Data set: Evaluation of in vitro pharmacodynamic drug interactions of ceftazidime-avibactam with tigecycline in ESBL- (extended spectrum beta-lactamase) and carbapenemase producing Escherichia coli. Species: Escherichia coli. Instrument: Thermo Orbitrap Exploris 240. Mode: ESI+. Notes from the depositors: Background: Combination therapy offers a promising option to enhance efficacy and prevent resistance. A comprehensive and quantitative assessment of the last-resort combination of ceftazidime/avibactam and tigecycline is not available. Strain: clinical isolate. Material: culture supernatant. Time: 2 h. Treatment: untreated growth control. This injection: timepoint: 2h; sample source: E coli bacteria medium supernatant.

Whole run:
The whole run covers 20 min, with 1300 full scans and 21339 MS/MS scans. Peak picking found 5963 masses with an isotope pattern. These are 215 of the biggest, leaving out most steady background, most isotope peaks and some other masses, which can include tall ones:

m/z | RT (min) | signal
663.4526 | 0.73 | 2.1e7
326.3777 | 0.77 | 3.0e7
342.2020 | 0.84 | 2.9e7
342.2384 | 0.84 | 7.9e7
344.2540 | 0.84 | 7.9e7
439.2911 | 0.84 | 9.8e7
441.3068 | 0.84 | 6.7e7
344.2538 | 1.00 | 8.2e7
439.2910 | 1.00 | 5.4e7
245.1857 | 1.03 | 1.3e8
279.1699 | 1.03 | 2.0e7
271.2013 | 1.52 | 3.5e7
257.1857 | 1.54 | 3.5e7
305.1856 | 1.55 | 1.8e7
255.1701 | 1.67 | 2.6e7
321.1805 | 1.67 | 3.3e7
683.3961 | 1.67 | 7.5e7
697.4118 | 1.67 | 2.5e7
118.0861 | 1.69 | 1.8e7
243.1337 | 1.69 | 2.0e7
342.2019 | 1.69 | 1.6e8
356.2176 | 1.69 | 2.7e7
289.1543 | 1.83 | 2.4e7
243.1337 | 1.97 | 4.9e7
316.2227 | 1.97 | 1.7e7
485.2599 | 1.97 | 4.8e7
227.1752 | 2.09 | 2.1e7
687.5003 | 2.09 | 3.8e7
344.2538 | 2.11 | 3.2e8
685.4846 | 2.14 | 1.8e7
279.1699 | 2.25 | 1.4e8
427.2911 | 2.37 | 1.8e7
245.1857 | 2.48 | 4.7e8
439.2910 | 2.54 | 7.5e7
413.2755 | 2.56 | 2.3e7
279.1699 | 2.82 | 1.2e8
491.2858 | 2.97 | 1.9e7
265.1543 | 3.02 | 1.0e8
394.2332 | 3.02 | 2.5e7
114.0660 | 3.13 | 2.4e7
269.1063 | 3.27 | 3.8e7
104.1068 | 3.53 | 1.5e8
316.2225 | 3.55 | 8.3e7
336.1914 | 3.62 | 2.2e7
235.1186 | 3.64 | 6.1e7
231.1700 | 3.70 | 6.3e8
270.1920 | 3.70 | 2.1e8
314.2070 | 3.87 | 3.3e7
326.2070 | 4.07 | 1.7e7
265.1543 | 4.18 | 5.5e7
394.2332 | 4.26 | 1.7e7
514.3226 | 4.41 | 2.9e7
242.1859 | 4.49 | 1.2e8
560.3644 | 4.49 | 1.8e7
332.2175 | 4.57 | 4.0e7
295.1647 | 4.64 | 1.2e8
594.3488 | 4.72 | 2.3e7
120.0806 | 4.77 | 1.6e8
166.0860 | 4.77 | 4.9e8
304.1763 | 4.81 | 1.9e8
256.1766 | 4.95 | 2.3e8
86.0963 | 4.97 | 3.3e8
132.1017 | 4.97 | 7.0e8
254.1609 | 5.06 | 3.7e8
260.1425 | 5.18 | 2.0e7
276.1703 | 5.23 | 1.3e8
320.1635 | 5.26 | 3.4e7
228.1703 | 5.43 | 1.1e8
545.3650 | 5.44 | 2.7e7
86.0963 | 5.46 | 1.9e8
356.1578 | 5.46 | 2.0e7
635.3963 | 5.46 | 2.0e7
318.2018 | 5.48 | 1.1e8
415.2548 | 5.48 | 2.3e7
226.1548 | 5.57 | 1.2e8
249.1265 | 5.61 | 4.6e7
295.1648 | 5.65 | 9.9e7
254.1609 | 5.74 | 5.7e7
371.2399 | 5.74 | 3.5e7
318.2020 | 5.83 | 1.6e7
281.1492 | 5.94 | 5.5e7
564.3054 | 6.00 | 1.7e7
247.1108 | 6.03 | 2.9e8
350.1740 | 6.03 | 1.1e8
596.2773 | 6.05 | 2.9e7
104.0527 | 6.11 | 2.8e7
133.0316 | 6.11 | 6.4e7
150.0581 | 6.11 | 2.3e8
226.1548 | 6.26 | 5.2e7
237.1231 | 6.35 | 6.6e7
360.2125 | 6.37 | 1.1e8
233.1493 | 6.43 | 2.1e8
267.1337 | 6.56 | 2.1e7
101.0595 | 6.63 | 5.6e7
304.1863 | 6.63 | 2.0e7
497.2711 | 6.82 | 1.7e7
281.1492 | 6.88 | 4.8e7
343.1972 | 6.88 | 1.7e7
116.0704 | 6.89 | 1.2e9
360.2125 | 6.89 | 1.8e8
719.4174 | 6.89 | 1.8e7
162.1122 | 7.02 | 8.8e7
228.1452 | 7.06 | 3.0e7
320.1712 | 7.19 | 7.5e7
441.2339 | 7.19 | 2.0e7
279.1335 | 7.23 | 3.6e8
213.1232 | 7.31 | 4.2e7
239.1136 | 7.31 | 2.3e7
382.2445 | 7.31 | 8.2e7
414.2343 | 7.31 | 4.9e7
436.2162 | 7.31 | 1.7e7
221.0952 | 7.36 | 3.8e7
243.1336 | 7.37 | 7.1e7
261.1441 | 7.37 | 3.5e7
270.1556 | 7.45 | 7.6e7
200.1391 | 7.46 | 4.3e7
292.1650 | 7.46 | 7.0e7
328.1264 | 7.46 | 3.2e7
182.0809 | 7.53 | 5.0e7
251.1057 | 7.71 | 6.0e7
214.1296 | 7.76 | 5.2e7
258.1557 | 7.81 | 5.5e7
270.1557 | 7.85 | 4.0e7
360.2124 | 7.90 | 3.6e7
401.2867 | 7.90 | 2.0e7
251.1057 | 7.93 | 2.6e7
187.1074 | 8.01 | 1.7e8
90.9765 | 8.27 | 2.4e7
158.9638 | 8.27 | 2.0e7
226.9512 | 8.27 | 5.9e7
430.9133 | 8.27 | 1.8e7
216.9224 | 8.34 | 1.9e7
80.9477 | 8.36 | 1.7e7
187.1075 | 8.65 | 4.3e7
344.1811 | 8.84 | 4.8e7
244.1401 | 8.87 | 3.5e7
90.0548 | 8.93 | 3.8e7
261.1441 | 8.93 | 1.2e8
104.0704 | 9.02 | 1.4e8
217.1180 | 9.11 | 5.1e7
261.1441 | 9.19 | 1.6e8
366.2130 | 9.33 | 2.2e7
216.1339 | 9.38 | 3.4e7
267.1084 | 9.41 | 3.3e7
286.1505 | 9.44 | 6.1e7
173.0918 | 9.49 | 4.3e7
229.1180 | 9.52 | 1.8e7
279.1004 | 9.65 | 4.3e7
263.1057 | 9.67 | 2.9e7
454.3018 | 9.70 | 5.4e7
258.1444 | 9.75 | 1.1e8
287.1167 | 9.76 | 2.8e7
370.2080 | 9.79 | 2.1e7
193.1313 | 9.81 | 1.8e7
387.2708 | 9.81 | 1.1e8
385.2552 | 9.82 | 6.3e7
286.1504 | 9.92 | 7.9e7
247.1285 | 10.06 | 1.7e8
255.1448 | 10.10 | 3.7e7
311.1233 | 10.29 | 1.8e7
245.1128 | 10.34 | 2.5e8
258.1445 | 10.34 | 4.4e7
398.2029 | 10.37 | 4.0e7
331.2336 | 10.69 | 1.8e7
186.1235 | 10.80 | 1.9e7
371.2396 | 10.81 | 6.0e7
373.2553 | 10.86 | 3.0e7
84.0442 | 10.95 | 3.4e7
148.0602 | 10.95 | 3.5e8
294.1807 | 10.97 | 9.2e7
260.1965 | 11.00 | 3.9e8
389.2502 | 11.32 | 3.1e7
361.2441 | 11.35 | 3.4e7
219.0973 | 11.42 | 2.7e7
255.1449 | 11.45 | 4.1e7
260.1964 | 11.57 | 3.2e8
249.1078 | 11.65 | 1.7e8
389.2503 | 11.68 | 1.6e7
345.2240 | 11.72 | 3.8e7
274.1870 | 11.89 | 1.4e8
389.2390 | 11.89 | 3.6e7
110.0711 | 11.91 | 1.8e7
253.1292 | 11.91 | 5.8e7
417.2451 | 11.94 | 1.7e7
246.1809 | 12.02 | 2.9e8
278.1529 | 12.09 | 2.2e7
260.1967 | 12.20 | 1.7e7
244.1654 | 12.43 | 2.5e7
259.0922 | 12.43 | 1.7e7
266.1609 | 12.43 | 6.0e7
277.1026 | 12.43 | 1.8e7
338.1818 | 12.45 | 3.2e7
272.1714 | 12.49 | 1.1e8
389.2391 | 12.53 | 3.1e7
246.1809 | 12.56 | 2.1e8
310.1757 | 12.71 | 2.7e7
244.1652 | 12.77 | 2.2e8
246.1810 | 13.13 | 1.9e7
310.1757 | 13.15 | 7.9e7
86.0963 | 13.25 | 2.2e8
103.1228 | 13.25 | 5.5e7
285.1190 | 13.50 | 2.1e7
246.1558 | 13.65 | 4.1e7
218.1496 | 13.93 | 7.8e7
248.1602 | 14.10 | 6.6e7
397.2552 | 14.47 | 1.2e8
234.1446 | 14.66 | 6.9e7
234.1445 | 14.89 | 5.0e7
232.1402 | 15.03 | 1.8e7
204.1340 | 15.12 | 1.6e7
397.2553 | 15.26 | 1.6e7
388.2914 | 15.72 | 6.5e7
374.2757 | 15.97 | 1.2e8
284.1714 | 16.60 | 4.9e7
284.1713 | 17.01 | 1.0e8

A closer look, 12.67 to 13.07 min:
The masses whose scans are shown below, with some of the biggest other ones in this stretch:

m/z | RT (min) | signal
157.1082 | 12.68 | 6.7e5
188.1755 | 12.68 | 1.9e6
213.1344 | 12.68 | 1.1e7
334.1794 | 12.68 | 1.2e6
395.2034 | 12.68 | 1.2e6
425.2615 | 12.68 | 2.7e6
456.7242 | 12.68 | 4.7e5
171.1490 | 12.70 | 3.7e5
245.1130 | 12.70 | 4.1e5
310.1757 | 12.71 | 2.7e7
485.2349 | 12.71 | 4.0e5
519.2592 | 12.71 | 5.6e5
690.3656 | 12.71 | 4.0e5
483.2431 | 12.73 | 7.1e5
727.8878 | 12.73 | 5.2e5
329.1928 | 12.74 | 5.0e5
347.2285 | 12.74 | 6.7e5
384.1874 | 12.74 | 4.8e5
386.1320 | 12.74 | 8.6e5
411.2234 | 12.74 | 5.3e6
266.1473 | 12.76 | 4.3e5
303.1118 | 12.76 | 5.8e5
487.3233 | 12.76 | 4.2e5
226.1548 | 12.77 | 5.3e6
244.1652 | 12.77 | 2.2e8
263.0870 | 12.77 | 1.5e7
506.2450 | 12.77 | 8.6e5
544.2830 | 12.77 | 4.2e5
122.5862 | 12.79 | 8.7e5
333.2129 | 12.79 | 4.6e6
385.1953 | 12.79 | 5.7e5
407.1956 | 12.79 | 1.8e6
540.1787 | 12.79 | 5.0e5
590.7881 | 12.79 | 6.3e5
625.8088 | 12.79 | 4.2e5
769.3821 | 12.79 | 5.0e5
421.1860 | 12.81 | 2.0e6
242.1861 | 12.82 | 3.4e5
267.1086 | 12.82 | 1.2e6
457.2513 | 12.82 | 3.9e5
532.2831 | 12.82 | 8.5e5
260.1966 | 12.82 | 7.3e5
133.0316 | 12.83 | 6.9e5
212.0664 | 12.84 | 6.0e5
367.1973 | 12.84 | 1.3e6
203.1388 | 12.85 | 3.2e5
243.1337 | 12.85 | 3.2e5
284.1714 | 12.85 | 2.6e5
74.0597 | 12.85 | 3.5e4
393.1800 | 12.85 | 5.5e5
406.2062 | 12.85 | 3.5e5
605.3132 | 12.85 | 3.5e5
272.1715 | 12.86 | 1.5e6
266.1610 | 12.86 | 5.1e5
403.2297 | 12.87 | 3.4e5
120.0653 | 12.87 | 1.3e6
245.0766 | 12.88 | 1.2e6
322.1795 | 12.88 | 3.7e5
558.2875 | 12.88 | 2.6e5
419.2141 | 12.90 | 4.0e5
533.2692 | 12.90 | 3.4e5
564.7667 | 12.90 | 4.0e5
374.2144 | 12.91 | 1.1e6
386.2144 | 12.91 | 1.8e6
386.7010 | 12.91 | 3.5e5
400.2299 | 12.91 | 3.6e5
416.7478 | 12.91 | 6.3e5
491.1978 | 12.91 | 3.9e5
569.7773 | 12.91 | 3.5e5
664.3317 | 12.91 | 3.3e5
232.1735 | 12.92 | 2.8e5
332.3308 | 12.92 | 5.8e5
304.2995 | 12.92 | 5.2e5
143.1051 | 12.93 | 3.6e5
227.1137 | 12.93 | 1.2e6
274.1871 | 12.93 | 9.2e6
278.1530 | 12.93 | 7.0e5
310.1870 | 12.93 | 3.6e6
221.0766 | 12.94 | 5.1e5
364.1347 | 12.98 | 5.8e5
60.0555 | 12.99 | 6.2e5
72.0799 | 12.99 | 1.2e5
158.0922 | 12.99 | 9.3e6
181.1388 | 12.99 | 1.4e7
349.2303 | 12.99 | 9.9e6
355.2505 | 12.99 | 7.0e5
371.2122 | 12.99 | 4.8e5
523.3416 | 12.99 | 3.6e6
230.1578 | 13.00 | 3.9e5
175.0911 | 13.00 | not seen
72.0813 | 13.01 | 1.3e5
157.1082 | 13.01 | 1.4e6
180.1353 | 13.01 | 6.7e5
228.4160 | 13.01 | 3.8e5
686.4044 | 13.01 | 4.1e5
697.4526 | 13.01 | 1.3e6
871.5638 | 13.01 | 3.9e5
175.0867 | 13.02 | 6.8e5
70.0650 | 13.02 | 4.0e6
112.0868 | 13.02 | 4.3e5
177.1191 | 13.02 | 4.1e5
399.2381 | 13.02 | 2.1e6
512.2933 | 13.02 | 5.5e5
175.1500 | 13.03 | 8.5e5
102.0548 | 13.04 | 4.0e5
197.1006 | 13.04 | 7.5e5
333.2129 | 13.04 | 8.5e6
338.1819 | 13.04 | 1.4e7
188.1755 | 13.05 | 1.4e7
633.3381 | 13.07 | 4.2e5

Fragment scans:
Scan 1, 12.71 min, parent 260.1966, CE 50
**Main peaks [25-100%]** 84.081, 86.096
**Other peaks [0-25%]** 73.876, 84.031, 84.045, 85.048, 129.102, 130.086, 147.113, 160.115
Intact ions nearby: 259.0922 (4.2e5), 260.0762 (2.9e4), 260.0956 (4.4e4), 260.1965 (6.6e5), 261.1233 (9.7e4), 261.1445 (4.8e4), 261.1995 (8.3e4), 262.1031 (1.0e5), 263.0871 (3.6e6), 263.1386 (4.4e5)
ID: [M+H]+ of C12H25N3O3. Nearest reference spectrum H-Lys-Leu-OH, CC(C)CC(NC(=O)C(N)CCCCN)C(=O)O; the fit is partial, so an isomer is as likely. Ambiguous: Lysyl-Isoleucine (CCC(C)C(NC(=O)C(N)CCCCN)C(=O)O) fits too.
Fragment ions:
  147.113 C6H15N2O2+ loss of C6H11NO
  130.086 C6H12NO2+ loss of C6H14N2O
  129.102 C6H13N2O+ loss of C6H13NO2
  86.096 C5H12N+ loss of C7H14N2O3
  84.081 C5H10N+ loss of C7H16N2O3

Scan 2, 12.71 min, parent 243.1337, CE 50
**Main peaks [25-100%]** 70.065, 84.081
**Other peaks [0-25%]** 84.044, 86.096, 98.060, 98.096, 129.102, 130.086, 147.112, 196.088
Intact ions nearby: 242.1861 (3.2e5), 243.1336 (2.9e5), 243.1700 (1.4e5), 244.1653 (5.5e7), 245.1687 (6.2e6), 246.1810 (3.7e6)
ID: Likely formula C11H18N2O4 ([M+H]+, ion C11H19N2O4+).
Fragment ions:
  147.112 C6H15N2O2+ loss of C5H4O2
  130.086 C6H12NO2+ loss of C5H7NO2
  129.102 C6H13N2O+ loss of C5H6O3
  98.096 C6H12N+ loss of C5H7NO4
  98.060 C5H8NO+ loss of C6H11NO3
  86.096 C5H12N+ loss of C6H7NO4
  84.081 C5H10N+ loss of C6H9NO4
  70.065 C4H8N+ loss of C7H11NO4

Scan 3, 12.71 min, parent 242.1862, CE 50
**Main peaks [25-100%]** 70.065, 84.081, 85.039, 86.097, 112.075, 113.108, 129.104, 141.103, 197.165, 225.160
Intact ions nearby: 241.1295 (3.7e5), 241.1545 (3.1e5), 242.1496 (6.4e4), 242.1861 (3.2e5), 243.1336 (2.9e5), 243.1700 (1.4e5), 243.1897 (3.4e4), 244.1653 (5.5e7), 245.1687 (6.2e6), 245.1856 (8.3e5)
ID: Likely formula C12H23N3O2 ([M+H]+, ion C12H24N3O2+).
Fragment ions:
  225.160 C12H21N2O2+ loss of NH3
  197.165 C11H21N2O+ loss of CH3NO
  141.103 C7H13N2O+ loss of C5H11NO
  113.108 C6H13N2+ loss of C6H11NO2
  112.075 C6H10NO+ loss of C6H14N2O
  86.097 C5H12N+ loss of C7H12N2O2
  85.039 C3H5N2O+ loss of C9H19NO
  84.081 C5H10N+ loss of C7H14N2O2
  70.065 C4H8N+ loss of C8H16N2O2
Structure candidates for C12H23N3O2 [M+H]+, most likely first:
  3-(4-aminobutyl)-6-(2-methylpropyl)piperazine-2,5-dione, CC(C)CC1NC(=O)C(CCCCN)NC1=O 0.23
  3-(4-aminobutyl)-6-[(2S)-butan-2-yl]piperazine-2,5-dione, CCC(C)C1NC(=O)C(CCCCN)NC1=O (in silico) 0.04
  other 0.73

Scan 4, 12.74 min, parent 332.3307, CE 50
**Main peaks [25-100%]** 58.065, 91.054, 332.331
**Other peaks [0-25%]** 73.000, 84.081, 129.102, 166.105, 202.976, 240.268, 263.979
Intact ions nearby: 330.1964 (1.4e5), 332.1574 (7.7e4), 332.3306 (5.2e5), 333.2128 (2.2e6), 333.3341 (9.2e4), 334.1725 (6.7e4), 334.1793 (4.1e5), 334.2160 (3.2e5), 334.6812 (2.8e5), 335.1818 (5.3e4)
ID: Composition C23H42N+; not identified further.
Fragment ions:
  332.331 C23H42N+ (precursor)
  240.268 C16H34N+ loss of C7H8
  91.054 C7H7+
  84.081 C5H10N+
  58.065 C3H8N+

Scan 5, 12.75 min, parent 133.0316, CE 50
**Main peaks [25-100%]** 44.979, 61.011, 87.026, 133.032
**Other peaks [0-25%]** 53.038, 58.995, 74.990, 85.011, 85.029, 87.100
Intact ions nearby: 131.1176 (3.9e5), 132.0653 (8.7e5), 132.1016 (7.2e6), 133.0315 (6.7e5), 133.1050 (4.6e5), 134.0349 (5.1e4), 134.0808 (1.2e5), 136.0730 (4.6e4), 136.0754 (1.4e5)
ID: Composition C5H9O2S+; not identified further.
Fragment ions:
  133.032 C5H9O2S+ (precursor)
  87.026 C4H7S+ loss of CH2O2
  85.029 C4H5O2+ loss of CH4S
  85.011 C4H5S+ loss of CH4O2
  74.990 C2H3OS+ loss of C3H6O
  61.011 C2H5S+ loss of C3H4O2
  58.995 C2H3S+ loss of C3H6O2
  53.038 C4H5+ loss of CH4O2S
  44.979 CHS+ loss of C4H8O2

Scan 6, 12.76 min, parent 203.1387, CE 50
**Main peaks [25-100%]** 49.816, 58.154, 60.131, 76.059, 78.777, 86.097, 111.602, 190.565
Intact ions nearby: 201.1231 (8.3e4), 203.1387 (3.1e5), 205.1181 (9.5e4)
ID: Composition C9H19N2O3+; not identified further. A better scan would help confirm this. Some main peaks are unassigned, so the spectrum may be mixed.

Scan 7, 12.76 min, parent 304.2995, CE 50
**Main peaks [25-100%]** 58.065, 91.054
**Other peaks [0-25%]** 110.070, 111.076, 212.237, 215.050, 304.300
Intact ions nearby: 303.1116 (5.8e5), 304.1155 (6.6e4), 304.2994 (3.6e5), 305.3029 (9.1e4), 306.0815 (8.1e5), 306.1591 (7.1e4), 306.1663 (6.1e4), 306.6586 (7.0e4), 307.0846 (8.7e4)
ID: Benzododecinium, CCCCCCCCCCCC[N+](C)(C)Cc1ccccc1 or a close isomer (C21H38N, [M]+).
Fragment ions:
  304.300 C21H38N+ (precursor)
  212.237 C14H30N+ loss of C7H8
  91.054 C7H7+
  58.065 C3H8N+

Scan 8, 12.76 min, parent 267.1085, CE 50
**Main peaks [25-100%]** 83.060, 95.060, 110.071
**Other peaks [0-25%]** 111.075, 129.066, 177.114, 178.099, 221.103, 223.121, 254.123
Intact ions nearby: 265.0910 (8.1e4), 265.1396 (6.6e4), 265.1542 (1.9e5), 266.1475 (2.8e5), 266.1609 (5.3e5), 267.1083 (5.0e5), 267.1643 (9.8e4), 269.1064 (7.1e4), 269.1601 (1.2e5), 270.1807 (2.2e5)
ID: Likely formula C11H14N4O4 ([M+H]+, ion C11H15N4O4+). Likely class: Carboxylic acids and derivatives.
Fragment ions:
  221.103 C10H13N4O2+ loss of CH2O2
  177.114 C9H13N4+ loss of C2H2O4
  129.066 C5H9N2O2+ loss of C6H6N2O2
  110.071 C5H8N3+ loss of C6H7NO4
  95.060 C5H7N2+ loss of C6H8N2O4
  83.060 C4H7N2+ loss of C7H8N2O4
Structure candidates, most likely first:
  O=C1CCC(C(=O)NC(Cc2cnc[nH]2)C(=O)O)N1 as [M+H]+ 0.17
  gamma-Glu-His, NC(CCC(=O)NC(Cc1cnc[nH]1)C(=O)O)C(=O)O as [M+H-H2O]+ 0.07
  other 0.76

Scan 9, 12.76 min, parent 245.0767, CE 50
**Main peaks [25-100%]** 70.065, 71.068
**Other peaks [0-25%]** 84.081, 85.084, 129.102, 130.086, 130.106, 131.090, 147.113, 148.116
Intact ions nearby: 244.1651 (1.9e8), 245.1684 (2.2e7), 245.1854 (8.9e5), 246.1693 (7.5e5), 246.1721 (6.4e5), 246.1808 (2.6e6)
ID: Tentative composition C9H13N2O6+. The spectrum may be mixed.
Fragment ions:
  130.086 C6H12NO2+ loss of C3HNO4
  84.081 C5H10N+ loss of C4H3NO6
  70.065 C4H8N+ loss of C5H5NO6
Structure candidates for C9H12N2O6 [M+H]+, most likely first:
  PyroGlu-Asp, O=C(O)CC(NC(=O)C1CCC(=O)N1)C(=O)O 0.10
  other 0.90

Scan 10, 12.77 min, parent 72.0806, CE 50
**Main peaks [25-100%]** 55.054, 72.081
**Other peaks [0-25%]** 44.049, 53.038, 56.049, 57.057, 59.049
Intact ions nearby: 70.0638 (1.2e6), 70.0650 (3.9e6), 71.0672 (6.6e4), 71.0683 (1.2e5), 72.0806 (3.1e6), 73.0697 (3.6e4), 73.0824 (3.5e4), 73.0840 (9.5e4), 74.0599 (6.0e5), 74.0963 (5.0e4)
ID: Composition C4H10N+; not identified further. Possibly formed in the source.
Fragment ions:
  72.081 C4H10N+ (precursor)
  55.054 C4H7+ loss of NH3

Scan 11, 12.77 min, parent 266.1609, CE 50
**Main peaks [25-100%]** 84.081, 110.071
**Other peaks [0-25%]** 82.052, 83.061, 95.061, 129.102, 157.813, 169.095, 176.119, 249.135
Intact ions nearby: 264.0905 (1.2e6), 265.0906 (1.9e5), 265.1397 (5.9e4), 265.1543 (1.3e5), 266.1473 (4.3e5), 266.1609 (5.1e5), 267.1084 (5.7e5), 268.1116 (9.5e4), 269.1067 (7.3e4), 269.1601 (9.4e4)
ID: Composition C12H20N5O2+; not identified further.
Fragment ions:
  249.135 C12H17N4O2+ loss of NH3
  169.095 C6H11N5O+•
  129.102 C6H13N2O+ loss of C6H7N3O
  110.071 C5H8N3+ loss of C7H12N2O2
  95.061 C5H7N2+ loss of C7H13N3O2
  84.081 C5H10N+ loss of C7H10N4O2
  83.061 C4H7N2+ loss of C8H13N3O2

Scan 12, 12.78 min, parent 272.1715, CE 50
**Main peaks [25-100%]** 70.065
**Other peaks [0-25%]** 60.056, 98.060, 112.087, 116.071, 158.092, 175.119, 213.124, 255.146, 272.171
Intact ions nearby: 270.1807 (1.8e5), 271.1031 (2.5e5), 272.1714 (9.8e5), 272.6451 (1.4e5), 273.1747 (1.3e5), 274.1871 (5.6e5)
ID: Likely formula C11H21N5O3 ([M+H]+, ion C11H22N5O3+).
Fragment ions:
  272.171 C11H22N5O3+ (precursor)
  175.119 C6H15N4O2+ loss of C5H7NO
  116.071 C5H10NO2+ loss of C6H12N4O
  112.087 C5H10N3+ loss of C6H12N2O3
  98.060 C5H8NO+ loss of C6H14N4O2
  70.065 C4H8N+
Structure candidates for C11H21N5O3 [M+H]+, most likely first:
  NC(N)=NCCCC(N)C(=O)N1CCCC1C(=O)O 0.40
  Prolylarginine, N=C(N)NCCCC(NC(=O)C1CCCN1)C(=O)O 0.07
  other 0.53

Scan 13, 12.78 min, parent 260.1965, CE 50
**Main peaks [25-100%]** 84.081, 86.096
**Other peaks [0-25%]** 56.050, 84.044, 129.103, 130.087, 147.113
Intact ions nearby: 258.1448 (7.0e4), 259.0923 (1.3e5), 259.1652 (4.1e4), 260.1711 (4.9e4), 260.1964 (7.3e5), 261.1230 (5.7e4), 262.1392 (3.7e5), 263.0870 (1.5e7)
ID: Putatively H-Lys-Leu-OH (C12H25N3O3, [M+H]+): C(CN)CCC(N)C(=O)NC(CC(C)C)C(=O)O Alternative with the same formula: Lysyl-Isoleucine (CCC(C)C(NC(=O)C(N)CCCCN)C(=O)O).
Fragment ions:
  147.113 C6H15N2O2+ loss of C6H11NO
  130.087 C6H12NO2+ loss of C6H14N2O
  129.103 C6H13N2O+ loss of C6H13NO2
  86.096 C5H12N+ loss of C7H14N2O3
  84.081 C5H10N+ loss of C7H16N2O3
  56.050 C3H6N+

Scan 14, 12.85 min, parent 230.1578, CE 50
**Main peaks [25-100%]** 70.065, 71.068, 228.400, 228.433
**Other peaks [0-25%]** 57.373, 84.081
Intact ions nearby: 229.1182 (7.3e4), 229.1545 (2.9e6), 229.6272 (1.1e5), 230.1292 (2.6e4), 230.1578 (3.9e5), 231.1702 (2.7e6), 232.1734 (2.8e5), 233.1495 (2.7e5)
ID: Composition C11H21N2O3+; not identified further. The selected precursor is its M+1 isotope peak.

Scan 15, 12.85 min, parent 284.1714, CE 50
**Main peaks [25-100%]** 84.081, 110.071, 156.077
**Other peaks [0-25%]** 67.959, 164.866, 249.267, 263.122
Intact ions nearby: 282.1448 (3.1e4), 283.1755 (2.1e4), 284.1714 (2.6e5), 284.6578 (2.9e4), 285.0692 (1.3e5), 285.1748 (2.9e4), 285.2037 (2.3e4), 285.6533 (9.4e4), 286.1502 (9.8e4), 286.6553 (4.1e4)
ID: [M+H]+ of C12H21N5O3; probably lysylhistidine, NCCCCC(N)C(=O)NC(Cc1cnc[nH]1)C(=O)O or a near isomer.
Fragment ions:
  156.077 C6H10N3O2+ loss of C6H12N2O
  110.071 C5H8N3+ loss of C7H14N2O3
  84.081 C5H10N+

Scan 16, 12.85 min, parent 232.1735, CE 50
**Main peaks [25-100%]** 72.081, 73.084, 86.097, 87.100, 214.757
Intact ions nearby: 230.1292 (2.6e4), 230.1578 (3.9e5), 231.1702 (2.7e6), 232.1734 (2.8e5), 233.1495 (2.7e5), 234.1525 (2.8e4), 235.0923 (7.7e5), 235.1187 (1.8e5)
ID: [M+H]+ of C11H22N2O3; a weak lead is ValylIsoleucine, CCC(C)C(NC(=O)C(N)C(C)C)C(=O)O or something close to it. Likely class: Carboxylic acids and derivatives. The selected precursor is its M+1 isotope peak.

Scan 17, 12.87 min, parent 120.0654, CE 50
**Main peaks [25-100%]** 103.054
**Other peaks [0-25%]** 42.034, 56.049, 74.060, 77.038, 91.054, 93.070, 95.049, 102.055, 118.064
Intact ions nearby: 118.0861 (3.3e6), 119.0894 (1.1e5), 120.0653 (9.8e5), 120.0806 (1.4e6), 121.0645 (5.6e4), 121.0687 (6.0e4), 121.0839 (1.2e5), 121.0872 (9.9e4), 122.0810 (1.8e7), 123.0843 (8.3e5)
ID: Composition C4H10NO3+; not identified further. The spectrum may be mixed.

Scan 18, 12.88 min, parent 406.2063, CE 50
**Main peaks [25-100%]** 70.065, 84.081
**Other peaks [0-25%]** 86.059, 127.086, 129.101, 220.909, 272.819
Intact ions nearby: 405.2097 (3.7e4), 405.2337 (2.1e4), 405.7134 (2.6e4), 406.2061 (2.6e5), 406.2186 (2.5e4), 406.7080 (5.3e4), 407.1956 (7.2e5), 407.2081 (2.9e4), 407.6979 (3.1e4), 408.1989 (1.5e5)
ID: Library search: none. No confident formula. Small ions: 127.086 C6H11N2O+, 84.081 C5H10N+, 70.065 C4H8N+. Possible markers: 84.081 (lysine or pipecolate immonium), 70.065 (proline immonium).

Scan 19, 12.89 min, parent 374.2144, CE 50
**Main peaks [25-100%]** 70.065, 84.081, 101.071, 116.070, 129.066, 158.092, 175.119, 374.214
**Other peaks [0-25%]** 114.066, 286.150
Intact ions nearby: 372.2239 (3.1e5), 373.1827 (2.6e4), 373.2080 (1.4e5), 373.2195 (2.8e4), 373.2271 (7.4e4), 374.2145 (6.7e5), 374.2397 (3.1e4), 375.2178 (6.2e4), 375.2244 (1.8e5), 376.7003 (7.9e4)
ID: Likely formula C14H27N7O5 ([M+H]+, ion C14H28N7O5+).
Fragment ions:
  374.214 C14H28N7O5+ (precursor)
  286.150 C11H20N5O4+ loss of C3H8N2O
  175.119 C6H15N4O2+ loss of C8H13N3O3
  158.092 C6H12N3O2+
  129.066 C5H9N2O2+
  116.070 C5H10NO2+
  114.066 C4H8N3O+
  101.071 C4H9N2O+
  84.081 C5H10N+
  70.065 C4H8N+

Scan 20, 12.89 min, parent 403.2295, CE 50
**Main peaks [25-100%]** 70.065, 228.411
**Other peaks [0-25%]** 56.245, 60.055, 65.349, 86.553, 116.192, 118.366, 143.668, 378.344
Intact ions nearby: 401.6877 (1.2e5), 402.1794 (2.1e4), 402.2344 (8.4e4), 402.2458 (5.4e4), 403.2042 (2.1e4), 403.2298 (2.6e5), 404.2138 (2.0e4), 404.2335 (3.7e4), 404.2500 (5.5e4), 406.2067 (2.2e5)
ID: Composition C16H31N6O6+; not identified further. A better scan would help confirm this. Some main peaks are unassigned, so the spectrum may be mixed.

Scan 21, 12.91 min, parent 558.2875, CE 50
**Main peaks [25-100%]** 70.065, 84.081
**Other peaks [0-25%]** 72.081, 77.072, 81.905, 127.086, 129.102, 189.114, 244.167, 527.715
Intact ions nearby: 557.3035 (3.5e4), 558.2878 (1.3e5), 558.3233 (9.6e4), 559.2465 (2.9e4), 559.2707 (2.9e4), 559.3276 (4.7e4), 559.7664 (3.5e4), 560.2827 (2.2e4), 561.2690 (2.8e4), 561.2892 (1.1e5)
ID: Tentative composition C23H40N7O9+. This spectrum alone may not be enough to confirm it.
Fragment ions:
  189.114 C10H13N4+
  129.102 C6H13N2O+
  127.086 C6H11N2O+
  84.081 C5H10N+
  72.081 C4H10N+
  70.065 C4H8N+

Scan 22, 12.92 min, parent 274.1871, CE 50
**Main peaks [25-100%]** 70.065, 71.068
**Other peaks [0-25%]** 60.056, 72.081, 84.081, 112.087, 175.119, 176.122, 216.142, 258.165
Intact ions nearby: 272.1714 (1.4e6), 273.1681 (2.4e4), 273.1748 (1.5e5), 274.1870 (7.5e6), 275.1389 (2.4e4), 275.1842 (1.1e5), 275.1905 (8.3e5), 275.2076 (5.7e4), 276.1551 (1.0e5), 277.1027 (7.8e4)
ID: Likely formula C11H23N5O3 ([M+H]+, ion C11H24N5O3+). Likely class: Carboxylic acids and derivatives.
Fragment ions:
  175.119 C6H15N4O2+ loss of C5H9NO
  112.087 C5H10N3+ loss of C6H14N2O3
  84.081 C5H10N+ loss of C6H14N4O3
  72.081 C4H10N+
  70.065 C4H8N+

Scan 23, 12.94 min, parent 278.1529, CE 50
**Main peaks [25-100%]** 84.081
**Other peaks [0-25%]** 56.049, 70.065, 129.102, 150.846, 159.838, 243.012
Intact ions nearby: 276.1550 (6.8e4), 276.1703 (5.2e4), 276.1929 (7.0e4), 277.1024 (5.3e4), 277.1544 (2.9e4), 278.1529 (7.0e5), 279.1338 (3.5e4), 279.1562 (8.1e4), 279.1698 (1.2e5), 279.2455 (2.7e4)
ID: [M+H]+ of C11H23N3O3S; a weak lead is Lys-Met, CSCCC(NC(=O)C(N)CCCCN)C(=O)O or something close to it. Likely class: Carboxylic acids and derivatives.
Fragment ions:
  84.081 C5H10N+ loss of C6H14N2O3S
  56.049 C3H6N+
Structure candidates for C11H23N3O3S [M+H]+, most likely first:
  Lys-Met, CSCCC(NC(=O)C(N)CCCCN)C(=O)O 0.33
  methionyllysine, CSCCC(N)C(=O)NC(CCCCN)C(=O)O 0.05
  other 0.62

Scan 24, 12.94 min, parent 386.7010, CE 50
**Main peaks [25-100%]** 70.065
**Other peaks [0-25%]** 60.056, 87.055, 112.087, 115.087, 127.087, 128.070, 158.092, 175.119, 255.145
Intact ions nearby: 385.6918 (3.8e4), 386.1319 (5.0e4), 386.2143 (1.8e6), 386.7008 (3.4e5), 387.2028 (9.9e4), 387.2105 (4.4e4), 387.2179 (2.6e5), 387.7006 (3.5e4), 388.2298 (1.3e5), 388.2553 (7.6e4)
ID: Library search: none. No confident formula. Small ions: 158.092 C6H12N3O2+, 128.070 C6H10NO2+, 127.087 C6H11N2O+, 112.087 C5H10N3+, 70.065 C4H8N+. Possible markers: 70.065 (proline immonium). The spectrum may be mixed.

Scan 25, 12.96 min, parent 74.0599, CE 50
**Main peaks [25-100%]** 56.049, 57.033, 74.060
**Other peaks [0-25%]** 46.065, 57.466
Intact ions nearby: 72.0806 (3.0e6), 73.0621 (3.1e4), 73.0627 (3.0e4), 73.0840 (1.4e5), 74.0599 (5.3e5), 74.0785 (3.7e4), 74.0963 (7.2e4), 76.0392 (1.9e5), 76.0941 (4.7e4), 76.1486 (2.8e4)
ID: Likely formula C3H7NO ([M+H]+, ion C3H8NO+).
Fragment ions:
  74.060 C3H8NO+ (precursor)
  57.033 C3H5O+ loss of NH3
  56.049 C3H6N+ loss of H2O
  46.065 C2H8N+ loss of CO
Structure candidates for C3H7NO [M+H]+, most likely first:
  Aminoacetone, CC(=O)CN 0.39
  Propanamide, CCC(N)=O 0.09
  2-aminoprop-2-en-1-ol, C=C(N)CO 0.03
  other 0.49

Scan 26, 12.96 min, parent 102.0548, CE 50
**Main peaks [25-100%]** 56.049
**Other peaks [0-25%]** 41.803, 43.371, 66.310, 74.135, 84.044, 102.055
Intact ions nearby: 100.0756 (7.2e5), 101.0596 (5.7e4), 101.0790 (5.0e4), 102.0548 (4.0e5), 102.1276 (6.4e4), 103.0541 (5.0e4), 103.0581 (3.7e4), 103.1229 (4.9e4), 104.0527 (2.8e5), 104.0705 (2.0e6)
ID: Composition C4H8NO2+; not identified further. Possibly formed in the source.
Fragment ions:
  102.055 C4H8NO2+ (precursor)
  84.044 C4H6NO+ loss of H2O
  56.049 C3H6N+ loss of CH2O2

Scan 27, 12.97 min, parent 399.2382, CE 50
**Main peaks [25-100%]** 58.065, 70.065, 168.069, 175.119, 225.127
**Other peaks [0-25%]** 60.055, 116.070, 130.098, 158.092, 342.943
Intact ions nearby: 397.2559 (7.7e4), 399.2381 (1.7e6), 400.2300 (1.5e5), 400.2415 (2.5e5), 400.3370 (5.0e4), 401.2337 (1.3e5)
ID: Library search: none. Candidate ion formulas, none certain: C22H31N4O3+ 0.49. Small ions: 116.070 C5H10NO2+, 70.065 C4H8N+, 58.065 C3H8N+. Possible markers: 70.065 (proline immonium).

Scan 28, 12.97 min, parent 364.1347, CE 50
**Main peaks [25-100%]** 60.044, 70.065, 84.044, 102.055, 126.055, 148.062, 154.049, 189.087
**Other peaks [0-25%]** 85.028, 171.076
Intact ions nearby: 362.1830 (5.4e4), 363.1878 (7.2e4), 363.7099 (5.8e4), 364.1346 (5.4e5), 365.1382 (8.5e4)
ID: [M+H]+ of C13H21N3O9; a weak lead is Ser-Glu-Glu, NC(CO)C(=O)NC(CCC(=O)O)C(=O)NC(CCC(=O)O)C(=O)O or something close to it.
Fragment ions:
  189.087 C7H13N2O4+ loss of C6H9NO5
  171.076 C7H11N2O3+ loss of C6H11NO6
  154.049 C7H8NO3+
  126.055 C6H8NO2+
  102.055 C4H8NO2+
  85.028 C4H5O2+
  84.044 C4H6NO+
  70.065 C4H8N+
  60.044 C2H6NO+

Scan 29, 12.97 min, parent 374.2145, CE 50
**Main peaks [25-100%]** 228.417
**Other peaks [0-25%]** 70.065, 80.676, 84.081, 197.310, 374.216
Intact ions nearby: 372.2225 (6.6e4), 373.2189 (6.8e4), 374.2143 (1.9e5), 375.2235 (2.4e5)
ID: Tentative composition C14H28N7O5+. A better scan would help confirm this. Some main peaks are unassigned, so the spectrum may be mixed.

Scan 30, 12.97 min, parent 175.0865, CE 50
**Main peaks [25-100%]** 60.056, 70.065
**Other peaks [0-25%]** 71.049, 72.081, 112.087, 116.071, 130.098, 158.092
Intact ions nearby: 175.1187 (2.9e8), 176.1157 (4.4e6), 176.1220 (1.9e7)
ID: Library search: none. No confident formula. The spectrum may be mixed.

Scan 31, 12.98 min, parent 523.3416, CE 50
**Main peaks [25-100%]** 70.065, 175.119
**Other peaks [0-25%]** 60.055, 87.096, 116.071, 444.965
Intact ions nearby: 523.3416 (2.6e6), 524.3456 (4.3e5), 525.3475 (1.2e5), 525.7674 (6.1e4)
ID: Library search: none. Candidate ion formulas, none certain: C27H48N4O4P+ 0.17. Small ions: 70.065 C4H8N+. Possible markers: 70.065 (proline immonium).

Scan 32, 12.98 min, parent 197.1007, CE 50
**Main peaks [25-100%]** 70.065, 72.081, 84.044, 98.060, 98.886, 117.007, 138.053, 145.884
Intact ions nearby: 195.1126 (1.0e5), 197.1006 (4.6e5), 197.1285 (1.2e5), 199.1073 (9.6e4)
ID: Tentatively Arginine, NC(N)=NCCCC(N)C(=O)O (C6H14N4O2, [M+Na]+). A better scan would help confirm this.
Fragment ions:
  138.053 C5H9NNaO2+ loss of CH5N3
  98.060 C5H8NO+ loss of CH6N3NaO
  84.044 C4H6NO+ loss of C2H8N3NaO
  72.081 C4H10N+ loss of C2H4N3NaO2
  70.065 C4H8N+ loss of C2H6N3NaO2
Structure candidates for C6H14N4O2 [M+Na]+, most likely first:
  Arginine, NC(N)=NCCCC(N)C(=O)O 0.52
  other 0.48

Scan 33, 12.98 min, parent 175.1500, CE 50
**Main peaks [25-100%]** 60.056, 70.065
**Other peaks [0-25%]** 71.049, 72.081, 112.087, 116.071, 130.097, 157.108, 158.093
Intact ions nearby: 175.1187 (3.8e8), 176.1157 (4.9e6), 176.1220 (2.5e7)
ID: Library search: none. No confident formula. The spectrum may be mixed.

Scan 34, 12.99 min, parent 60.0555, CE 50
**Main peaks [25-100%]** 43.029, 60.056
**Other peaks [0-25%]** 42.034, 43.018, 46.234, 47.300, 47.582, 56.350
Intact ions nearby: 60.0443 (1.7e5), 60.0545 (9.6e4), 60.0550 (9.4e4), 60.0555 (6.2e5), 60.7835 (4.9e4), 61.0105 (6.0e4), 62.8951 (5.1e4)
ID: Composition CH6N3+; not identified further. Possibly formed in the source.

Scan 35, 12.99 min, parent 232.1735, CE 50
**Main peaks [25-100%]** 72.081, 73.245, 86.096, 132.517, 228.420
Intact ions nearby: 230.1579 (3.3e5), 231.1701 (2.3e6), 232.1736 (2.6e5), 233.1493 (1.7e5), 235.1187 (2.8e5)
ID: Composition C11H23N2O3+; not identified further. The selected precursor is its M+1 isotope peak.

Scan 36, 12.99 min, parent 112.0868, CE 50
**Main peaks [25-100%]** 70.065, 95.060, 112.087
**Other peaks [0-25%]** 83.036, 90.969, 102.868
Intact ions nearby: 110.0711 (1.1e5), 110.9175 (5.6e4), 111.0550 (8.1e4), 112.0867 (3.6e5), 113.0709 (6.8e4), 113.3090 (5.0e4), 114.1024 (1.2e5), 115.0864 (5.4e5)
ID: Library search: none. Candidate ion formulas, none certain: C5H10N3+ 0.88. If right, neutral C5H9N3, [M+H]+. If C5H10N3+: assigned ions: 95.060 C5H7N2+, 70.065 C4H8N+. Neutral losses: NH3 to 95.060.

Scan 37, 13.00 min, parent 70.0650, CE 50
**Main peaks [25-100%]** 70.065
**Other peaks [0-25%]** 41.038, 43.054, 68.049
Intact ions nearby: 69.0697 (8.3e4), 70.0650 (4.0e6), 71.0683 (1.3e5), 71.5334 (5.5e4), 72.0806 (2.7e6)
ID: Composition C4H8N+; not identified further.
Fragment ions:
  70.065 C4H8N+ (precursor)
  43.054 C3H7+ loss of HCN
  41.038 C3H5+ loss of CH3N

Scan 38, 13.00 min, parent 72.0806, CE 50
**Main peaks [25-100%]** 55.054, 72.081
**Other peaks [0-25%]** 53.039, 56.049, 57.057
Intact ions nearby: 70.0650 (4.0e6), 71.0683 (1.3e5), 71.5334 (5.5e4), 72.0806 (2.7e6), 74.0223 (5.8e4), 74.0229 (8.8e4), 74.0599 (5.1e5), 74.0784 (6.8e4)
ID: Appears at about the same time as scan 32, whose fragments include this mass, so it may be a piece formed before the scan. Without that clue: Composition C4H10N+; not identified further. Possibly formed in the source.
Fragment ions:
  72.081 C4H10N+ (precursor)
  55.054 C4H7+ loss of NH3

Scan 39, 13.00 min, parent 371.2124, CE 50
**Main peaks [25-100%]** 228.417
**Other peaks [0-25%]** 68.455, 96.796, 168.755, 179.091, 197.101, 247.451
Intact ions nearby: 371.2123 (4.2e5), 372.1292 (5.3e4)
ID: Composition C12H28N8NaO4+; not identified further. Some main peaks are unassigned, so the spectrum may be mixed.

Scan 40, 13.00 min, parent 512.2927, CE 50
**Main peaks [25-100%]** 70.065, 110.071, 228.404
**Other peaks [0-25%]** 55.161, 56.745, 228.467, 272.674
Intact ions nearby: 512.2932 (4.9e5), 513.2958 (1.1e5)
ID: Tentative composition C21H38N9O6+. A better scan would help confirm this. Some main peaks are unassigned, so the spectrum may be mixed.

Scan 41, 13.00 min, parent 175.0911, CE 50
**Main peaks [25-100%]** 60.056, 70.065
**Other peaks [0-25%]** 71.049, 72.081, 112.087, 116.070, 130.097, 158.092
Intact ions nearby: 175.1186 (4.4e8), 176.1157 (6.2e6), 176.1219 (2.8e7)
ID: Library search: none. No confident formula. Small ions: 70.065 C4H8N+. Possible markers: 70.065 (proline immonium). The spectrum may be mixed.

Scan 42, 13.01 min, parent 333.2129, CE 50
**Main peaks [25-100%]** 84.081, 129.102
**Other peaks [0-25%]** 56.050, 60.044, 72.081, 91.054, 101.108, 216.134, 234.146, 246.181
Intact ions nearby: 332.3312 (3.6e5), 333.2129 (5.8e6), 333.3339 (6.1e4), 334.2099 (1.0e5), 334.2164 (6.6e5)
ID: [M+H]+ of C14H28N4O5; a weak lead is Ser-Lys-Val, CC(C)C(NC(=O)C(CCCCN)NC(=O)C(N)CO)C(=O)O or something close to it.
Fragment ions:
  216.134 C9H18N3O3+ loss of C5H11NO2
  129.102 C6H13N2O+
  84.081 C5H10N+
  60.044 C2H6NO+

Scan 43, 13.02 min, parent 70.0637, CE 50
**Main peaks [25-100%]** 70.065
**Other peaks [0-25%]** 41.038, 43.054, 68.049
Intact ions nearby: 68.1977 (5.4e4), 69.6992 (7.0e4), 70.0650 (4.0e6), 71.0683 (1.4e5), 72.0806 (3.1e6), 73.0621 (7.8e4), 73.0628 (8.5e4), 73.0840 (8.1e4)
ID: Tentative composition C4H8N+.
Fragment ions:
  70.065 C4H8N+ (precursor)
  43.054 C3H7+ loss of HCN
  41.038 C3H5+ loss of CH3N

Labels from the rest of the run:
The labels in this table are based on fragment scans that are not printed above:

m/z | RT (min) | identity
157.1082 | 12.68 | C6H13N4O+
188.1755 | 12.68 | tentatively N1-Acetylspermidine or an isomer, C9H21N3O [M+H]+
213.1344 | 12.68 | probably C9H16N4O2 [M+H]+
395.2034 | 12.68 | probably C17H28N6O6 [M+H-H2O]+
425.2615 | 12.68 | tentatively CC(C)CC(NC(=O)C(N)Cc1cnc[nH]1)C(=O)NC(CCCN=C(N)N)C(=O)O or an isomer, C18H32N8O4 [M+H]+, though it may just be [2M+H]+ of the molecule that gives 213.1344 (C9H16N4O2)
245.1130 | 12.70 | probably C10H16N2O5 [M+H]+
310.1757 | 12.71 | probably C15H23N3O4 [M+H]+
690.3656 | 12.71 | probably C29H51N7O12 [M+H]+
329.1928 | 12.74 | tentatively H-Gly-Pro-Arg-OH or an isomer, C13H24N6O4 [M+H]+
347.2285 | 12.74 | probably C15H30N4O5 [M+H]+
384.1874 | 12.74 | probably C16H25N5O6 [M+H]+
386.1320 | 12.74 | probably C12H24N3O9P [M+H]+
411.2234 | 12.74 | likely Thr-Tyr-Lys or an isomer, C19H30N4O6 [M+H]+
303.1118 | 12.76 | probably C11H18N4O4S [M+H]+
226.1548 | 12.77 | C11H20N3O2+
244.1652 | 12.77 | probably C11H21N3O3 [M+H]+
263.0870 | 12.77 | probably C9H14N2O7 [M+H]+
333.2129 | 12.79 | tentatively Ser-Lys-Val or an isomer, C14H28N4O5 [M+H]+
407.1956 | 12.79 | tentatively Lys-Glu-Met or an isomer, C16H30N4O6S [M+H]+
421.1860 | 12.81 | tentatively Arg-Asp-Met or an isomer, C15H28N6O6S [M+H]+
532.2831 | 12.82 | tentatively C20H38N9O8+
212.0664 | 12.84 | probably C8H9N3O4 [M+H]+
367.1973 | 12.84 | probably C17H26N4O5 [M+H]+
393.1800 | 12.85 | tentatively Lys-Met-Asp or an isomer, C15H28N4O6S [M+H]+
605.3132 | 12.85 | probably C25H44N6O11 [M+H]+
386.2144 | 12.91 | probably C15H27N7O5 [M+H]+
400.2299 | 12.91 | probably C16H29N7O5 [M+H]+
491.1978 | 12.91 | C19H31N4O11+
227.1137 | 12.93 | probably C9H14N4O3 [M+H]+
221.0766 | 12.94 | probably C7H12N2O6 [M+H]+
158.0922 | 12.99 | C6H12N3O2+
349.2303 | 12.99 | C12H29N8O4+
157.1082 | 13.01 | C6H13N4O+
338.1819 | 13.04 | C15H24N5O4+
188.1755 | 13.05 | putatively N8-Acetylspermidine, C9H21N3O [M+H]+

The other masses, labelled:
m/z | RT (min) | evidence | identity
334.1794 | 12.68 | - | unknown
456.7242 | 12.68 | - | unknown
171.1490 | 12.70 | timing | probably [M+H-NH3]+ of the molecule that gives 188.1755 (tentatively N1-Acetylspermidine or an isomer)
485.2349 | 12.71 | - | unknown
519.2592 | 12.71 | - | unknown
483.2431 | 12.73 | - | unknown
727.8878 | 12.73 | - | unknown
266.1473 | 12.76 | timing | probably [M+Na]+ of the molecule that gives 244.1652 (C11H21N3O3)
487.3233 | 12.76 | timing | probably [2M+H]+ of the molecule that gives 244.1652 (C11H21N3O3)
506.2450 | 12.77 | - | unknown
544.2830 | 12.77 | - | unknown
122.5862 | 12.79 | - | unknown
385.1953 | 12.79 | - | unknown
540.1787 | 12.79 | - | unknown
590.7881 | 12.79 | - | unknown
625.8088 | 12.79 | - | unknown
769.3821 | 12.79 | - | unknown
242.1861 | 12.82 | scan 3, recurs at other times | probably C12H23N3O2 [M+H]+ (perhaps background, or a peak's tail)
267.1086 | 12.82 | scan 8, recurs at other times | probably C11H14N4O4 [M+H]+ (perhaps background, or a peak's tail)
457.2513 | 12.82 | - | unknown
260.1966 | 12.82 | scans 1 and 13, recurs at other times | putatively H-Lys-Leu-OH or an isomer, C12H25N3O3 [M+H]+ (perhaps background, or a peak's tail)
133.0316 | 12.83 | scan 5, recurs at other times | C5H9O2S+ (perhaps background, or a peak's tail)
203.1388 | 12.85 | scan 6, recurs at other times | probably C9H19N2O3+ (the spectrum may be mixed) (perhaps background, or a peak's tail)
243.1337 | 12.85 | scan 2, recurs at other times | probably C11H18N2O4 [M+H]+ (perhaps background, or a peak's tail)
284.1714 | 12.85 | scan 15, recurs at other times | likely lysylhistidine or an isomer, C12H21N5O3 [M+H]+ (perhaps background, or a peak's tail)
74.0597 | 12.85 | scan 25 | probably C3H7NO [M+H]+
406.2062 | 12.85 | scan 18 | unknown
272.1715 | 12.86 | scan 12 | probably C11H21N5O3 [M+H]+
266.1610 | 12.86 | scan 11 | C12H20N5O2+
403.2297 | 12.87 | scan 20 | probably C16H31N6O6+ (the spectrum may be mixed)
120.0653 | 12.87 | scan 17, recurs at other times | probably C4H10NO3+ (the spectrum may be mixed) (perhaps background, or a peak's tail)
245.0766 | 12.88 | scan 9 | tentatively C9H13N2O6+ (the spectrum may be mixed)
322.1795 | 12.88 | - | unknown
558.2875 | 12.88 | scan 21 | tentatively C23H40N7O9+
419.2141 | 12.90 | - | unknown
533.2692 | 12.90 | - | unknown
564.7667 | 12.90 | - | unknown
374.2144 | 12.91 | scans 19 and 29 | probably C14H27N7O5 [M+H]+
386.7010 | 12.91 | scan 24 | unknown
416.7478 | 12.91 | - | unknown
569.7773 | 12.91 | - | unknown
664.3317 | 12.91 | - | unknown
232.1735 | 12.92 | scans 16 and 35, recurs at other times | perhaps an isotope peak of C11H23N2O3+ (perhaps background, or a peak's tail)
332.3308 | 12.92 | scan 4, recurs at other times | C23H42N+ (perhaps background, or a peak's tail)
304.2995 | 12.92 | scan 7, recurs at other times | Benzododecinium or an isomer, C21H38N [M]+, usually a lab contaminant (perhaps background, or a peak's tail)
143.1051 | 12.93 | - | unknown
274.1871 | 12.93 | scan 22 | probably C11H23N5O3 [M+H]+
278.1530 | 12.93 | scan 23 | tentatively Lys-Met or an isomer, C11H23N3O3S [M+H]+
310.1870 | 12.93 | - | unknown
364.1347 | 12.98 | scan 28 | tentatively Ser-Glu-Glu or an isomer, C13H21N3O9 [M+H]+
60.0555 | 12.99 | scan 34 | probably CH6N3+
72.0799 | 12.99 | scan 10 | C4H10N+
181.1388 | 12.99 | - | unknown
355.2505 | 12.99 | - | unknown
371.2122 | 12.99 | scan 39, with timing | probably [M+Na]+ of the molecule that gives 349.2303 (C12H28N8O4)
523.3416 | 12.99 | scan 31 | unknown
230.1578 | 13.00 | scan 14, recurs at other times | perhaps an isotope peak of C11H21N2O3+ (perhaps background, or a peak's tail)
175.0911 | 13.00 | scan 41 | unknown
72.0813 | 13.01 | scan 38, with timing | C4H10N+, probably an in-source fragment of the molecule that gives 197.1006 (tentatively Arginine)
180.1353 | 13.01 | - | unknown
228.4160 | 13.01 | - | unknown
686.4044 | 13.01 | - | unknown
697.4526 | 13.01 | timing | probably [2M+H]+ of the molecule that gives 349.2303 (C12H28N8O4)
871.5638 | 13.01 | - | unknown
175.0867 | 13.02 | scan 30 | unknown
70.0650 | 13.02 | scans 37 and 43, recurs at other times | C4H8N+ (perhaps background, or a peak's tail)
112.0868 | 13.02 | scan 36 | unknown
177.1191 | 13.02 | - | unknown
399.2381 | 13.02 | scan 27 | unknown
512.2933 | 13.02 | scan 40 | tentatively C21H38N9O6+ (the spectrum may be mixed)
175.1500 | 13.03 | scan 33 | unknown
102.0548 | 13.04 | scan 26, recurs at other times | C4H8NO2+ (perhaps background, or a peak's tail)
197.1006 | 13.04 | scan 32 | tentatively Arginine, C6H14N4O2 [M+Na]+
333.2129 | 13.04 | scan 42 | tentatively Ser-Lys-Val or an isomer, C14H28N4O5 [M+H]+
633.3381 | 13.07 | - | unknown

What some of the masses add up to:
- At 12.68 min, 2 masses probably come from one molecule, tentatively N1-Acetylspermidine or an isomer (C9H21N3O): 188.1755 [M+H]+ and 171.1490 [M+H-NH3]+.
- At 12.77 min, 3 masses probably come from one molecule, C11H21N3O3: 244.1652 [M+H]+, 266.1473 [M+Na]+ and 487.3233 [2M+H]+.
- At 12.99 min, 3 masses probably come from one molecule, C12H28N8O4: 349.2303 [M+H]+, 371.2122 [M+Na]+ and 697.4526 [2M+H]+.
- At 13.04 min, 2 masses probably come from one molecule, tentatively Arginine (C6H14N4O2): 197.1006 [M+Na]+ and 72.0813 fragment.